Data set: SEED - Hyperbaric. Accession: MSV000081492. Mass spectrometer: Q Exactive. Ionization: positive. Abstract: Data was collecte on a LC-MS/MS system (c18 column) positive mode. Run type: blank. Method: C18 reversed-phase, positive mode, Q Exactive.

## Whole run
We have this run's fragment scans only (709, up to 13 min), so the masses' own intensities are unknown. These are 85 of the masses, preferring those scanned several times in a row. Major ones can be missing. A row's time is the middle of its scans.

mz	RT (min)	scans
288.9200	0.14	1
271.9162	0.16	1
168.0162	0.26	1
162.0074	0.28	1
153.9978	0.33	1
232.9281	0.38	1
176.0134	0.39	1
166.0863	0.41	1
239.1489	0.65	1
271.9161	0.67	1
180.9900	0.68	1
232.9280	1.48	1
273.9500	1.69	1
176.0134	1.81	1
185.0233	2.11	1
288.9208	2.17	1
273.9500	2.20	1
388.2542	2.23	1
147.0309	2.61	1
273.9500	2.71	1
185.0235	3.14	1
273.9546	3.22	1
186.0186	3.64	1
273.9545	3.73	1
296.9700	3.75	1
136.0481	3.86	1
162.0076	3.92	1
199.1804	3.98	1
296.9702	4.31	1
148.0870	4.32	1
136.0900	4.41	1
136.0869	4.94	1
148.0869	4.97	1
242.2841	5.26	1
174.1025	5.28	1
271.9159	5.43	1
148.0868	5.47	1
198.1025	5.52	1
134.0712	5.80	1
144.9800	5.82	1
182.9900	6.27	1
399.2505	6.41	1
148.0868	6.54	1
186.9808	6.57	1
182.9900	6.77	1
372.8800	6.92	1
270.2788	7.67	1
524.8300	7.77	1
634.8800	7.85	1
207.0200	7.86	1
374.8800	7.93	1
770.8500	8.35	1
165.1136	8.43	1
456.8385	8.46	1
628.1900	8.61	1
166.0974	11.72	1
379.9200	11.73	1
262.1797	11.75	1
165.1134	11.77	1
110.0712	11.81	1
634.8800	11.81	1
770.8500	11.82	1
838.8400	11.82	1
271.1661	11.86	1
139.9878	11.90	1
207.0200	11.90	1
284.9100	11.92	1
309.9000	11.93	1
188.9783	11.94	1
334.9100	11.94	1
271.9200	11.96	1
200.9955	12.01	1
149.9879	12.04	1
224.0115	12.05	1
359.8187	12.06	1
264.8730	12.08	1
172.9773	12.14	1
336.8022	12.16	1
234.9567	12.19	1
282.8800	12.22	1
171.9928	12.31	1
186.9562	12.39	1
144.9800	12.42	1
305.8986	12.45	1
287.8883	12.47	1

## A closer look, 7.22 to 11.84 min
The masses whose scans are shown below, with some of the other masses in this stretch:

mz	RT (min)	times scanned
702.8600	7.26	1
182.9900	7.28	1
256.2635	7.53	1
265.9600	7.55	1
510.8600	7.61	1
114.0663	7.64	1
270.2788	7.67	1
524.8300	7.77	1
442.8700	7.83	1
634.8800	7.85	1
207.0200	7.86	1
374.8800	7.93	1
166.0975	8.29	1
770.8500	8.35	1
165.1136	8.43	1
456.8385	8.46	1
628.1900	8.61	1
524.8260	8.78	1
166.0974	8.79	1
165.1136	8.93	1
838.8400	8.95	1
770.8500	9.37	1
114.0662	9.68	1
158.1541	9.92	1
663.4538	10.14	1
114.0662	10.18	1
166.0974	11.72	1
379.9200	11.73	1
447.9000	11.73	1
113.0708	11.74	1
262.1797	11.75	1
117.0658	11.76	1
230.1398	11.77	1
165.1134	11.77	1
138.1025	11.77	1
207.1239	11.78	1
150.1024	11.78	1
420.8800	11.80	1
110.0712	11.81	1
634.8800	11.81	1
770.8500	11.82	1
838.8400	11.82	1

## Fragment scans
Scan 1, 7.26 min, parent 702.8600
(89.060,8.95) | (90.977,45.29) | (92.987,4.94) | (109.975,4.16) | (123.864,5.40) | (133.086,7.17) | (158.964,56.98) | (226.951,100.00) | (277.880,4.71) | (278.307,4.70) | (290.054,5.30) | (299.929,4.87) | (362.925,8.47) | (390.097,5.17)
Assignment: Formula: undetermined. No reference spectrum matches.

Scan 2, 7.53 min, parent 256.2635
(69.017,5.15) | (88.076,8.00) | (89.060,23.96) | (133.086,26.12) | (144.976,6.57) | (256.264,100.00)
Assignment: Tentative composition C16H34NO+.

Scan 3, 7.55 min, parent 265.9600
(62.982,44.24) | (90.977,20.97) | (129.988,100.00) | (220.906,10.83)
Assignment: Likely inorganic or metal-containing ion.

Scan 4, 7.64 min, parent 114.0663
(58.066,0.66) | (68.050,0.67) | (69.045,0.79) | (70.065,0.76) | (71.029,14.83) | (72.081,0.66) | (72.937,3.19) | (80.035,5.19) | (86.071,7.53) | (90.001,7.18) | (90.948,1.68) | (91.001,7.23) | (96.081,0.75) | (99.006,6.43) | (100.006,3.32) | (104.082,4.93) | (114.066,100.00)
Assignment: Tentative composition C4H8N3O+. This spectrum alone may not be enough to confirm it.

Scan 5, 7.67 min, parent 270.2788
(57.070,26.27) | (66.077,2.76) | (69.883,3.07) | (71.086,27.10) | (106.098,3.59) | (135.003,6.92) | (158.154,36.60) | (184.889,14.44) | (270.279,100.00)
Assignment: C17H36NO+; most likely C17H35NO as [M+H]+. No structure assigned.
Chance of each structure for C17H35NO [M+H]+: N,N-bis(2-ethylhexyl)formamide, CCCCC(CC)CN(C=O)CC(CC)CCCC, p=0.28 | N,N-dioctylformamide, CCCCCCCCN(C=O)CCCCCCCC, p=0.06 | N-octylnonanamide, CCCCCCCCNC(=O)CCCCCCCC, p=0.04 | something else, p=0.62
Assigned peaks: 270.279 C17H36NO+ (precursor) | 158.154 C9H20NO+ loss of C8H16 | 71.086 C5H11+ loss of C12H25NO | 57.070 C4H9+

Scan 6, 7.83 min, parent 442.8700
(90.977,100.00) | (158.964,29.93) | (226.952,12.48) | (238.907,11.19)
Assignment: Likely inorganic or metal-containing ion.

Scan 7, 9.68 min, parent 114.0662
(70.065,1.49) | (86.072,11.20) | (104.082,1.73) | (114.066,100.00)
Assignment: C4H8N3O+; most likely C4H7N3O as [M+H]+. No structure assigned.
Chance of each structure for C4H7N3O [M+H]+: Creatinine, CN1CC(=O)NC1=N, p=0.26 | something else, p=0.74
Assigned peaks: 114.066 C4H8N3O+ (precursor) | 86.072 C3H8N3+ loss of CO

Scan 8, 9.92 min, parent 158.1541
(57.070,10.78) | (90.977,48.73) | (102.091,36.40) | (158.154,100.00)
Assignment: C9H20NO+; most likely C9H19NO as [M+H]+. No structure assigned.

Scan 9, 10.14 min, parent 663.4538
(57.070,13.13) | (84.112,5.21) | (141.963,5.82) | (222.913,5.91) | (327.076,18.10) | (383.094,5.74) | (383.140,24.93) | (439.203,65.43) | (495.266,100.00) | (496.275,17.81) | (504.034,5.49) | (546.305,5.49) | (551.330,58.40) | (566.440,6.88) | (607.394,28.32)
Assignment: Formula C42H63O4P, ion [M+H]+. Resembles Tris(2,4-di-tert-butylphenyl)phosphate (CC(C)(C)c1ccc(OP(=O)(Oc2ccc(C(C)(C)C)cc2C(C)(C)C)Oc2ccc(C(C)(C)C)cc2C(C)(C)C)c(C(C)(C)C)c1) but not peak for peak; possibly an isomer. Compound class: Organic phosphoric acids and derivatives.
Assigned peaks: 607.394 C38H56O4P+ loss of C4H8 | 551.330 C34H48O4P+ loss of C8H16 | 495.266 C30H40O4P+ loss of C12H24 | 439.203 C26H32O4P+ | 383.140 C22H24O4P+

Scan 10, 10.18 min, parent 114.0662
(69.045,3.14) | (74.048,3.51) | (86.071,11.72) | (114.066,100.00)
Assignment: C4H8N3O+; most likely C4H7N3O as [M+H]+. No structure assigned.
Chance of each structure for C4H7N3O [M+H]+: Creatinine, CN1CC(=O)NC1=N, p=0.11 | something else, p=0.89
Assigned peaks: 114.066 C4H8N3O+ (precursor) | 86.071 C3H8N3+ loss of CO | 69.045 C3H5N2+ loss of CH3NO

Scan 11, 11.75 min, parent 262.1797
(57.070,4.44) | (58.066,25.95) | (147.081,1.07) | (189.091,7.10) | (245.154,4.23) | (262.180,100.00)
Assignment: Composition C16H24NO2+; not identified further.
Assigned peaks: 262.180 C16H24NO2+ (precursor) | 245.154 C16H21O2+ loss of NH3 | 189.091 C12H13O2+ loss of C4H11N | 147.081 C10H11O+ loss of C6H13NO | 58.066 C3H8N+ | 57.070 C4H9+

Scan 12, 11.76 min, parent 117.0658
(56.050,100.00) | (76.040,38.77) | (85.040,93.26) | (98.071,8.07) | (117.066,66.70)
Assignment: Composition C4H9N2O2+; not identified further.
Assigned peaks: 117.066 C4H9N2O2+ (precursor) | 85.040 C3H5N2O+ loss of CH4O | 76.040 C2H6NO2+ loss of C2H3N | 56.050 C3H6N+ loss of CH3NO2

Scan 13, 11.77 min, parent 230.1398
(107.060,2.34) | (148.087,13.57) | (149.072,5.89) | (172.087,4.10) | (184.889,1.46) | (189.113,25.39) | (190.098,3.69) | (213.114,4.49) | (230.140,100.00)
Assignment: Composition C12H16N5+; not identified further.
Assigned peaks: 230.140 C12H16N5+ (precursor) | 213.114 C12H13N4+ loss of NH3 | 189.113 C10H13N4+ loss of C2H3N | 172.087 C10H10N3+ loss of C2H6N2 | 148.087 C8H10N3+ loss of C4H6N2 | 107.060 C6H7N2+ loss of C6H9N3

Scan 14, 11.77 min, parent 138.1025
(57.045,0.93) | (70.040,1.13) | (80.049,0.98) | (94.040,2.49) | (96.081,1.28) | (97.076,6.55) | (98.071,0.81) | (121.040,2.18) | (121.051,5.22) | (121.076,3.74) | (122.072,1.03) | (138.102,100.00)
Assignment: Composition C7H12N3+; not identified further. Likely class: Diazines.
Assigned peaks: 138.102 C7H12N3+ (precursor) | 122.072 C6H8N3+ loss of CH4 | 121.076 C7H9N2+ loss of NH3 | 98.071 C4H8N3+ loss of C3H4 | 97.076 C5H9N2+ loss of C2H3N | 96.081 C6H10N+ loss of CH2N2 | 94.040 C4H4N3+ loss of C3H8 | 80.049 C5H6N+ loss of C2H6N2 | 57.045 C2H5N2+ loss of C5H7N

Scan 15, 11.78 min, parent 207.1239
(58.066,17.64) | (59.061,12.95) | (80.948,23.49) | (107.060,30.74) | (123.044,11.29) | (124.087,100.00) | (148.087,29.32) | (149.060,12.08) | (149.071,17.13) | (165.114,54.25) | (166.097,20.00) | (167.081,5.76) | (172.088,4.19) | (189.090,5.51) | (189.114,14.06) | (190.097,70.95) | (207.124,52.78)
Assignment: Composition C10H15N4O+; not identified further.
Assigned peaks: 207.124 C10H15N4O+ (precursor) | 190.097 C10H12N3O+ loss of NH3 | 189.114 C10H13N4+ loss of H2O | 172.088 C10H10N3+ loss of H2O + NH3 | 166.097 C8H12N3O+ loss of C2H3N | 165.114 C8H13N4+ loss of C2H2O | 149.071 C8H9N2O+ loss of C2H6N2 | 148.087 C8H10N3+ loss of C2H5NO | 124.087 C6H10N3+ loss of C4H5NO | 107.060 C6H7N2+ loss of C4H8N2O | 59.061 C2H7N2+ loss of C8H8N2O | 58.066 C3H8N+ loss of C7H7N3O

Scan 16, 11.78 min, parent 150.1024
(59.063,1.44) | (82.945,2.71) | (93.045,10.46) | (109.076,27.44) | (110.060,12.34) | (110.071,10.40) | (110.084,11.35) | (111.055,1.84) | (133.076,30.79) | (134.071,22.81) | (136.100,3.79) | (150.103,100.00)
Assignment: Composition C8H12N3+; not identified further.
Assigned peaks: 150.103 C8H12N3+ (precursor) | 134.071 C7H8N3+ loss of CH4 | 133.076 C8H9N2+ loss of NH3 | 110.071 C5H8N3+ loss of C3H4 | 109.076 C6H9N2+ loss of C2H3N | 93.045 C5H5N2+ loss of C3H7N

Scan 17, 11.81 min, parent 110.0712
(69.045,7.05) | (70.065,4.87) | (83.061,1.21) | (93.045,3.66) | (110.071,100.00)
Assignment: Composition C5H8N3+; not identified further.
Assigned peaks: 110.071 C5H8N3+ (precursor) | 93.045 C5H5N2+ loss of NH3 | 83.061 C4H7N2+ loss of HCN | 70.065 C4H8N+ loss of CN2 | 69.045 C3H5N2+ loss of C2H3N

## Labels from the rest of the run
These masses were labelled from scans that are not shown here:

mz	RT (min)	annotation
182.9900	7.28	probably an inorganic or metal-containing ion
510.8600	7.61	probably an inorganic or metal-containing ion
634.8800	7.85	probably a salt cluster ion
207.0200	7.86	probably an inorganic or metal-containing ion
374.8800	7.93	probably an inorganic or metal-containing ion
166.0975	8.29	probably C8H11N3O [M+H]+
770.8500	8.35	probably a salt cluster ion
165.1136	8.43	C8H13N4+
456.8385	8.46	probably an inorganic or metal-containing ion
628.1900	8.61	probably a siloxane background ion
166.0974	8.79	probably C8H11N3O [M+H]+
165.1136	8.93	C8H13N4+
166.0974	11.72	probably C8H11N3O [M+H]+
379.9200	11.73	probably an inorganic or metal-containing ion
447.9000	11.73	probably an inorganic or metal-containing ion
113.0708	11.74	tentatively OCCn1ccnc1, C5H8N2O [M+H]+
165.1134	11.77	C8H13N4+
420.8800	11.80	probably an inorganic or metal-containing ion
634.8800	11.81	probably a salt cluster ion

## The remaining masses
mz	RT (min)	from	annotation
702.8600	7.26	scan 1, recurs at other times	unknown (perhaps background, or a peak's tail)
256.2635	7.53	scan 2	tentatively C16H34NO+
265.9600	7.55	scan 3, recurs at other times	probably an inorganic or metal-containing ion (perhaps background, or a peak's tail)
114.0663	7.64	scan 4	tentatively C4H8N3O+
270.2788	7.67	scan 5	probably C17H35NO [M+H]+
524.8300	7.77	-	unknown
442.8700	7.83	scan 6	probably an inorganic or metal-containing ion
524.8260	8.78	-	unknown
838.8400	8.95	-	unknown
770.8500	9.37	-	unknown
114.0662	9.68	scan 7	probably C4H7N3O [M+H]+
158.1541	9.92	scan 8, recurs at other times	probably C9H19NO [M+H]+ (perhaps background, or a peak's tail)
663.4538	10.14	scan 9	tentatively Tris(2,4-di-tert-butylphenyl)phosphate or an isomer, C42H63O4P [M+H]+, usually a lab contaminant
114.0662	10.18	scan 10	probably C4H7N3O [M+H]+
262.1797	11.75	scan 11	C16H24NO2+
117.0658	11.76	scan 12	C4H9N2O2+
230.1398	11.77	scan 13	C12H16N5+
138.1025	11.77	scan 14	C7H12N3+
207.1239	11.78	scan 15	C10H15N4O+
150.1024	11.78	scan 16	C8H12N3+
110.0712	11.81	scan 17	C5H8N3+
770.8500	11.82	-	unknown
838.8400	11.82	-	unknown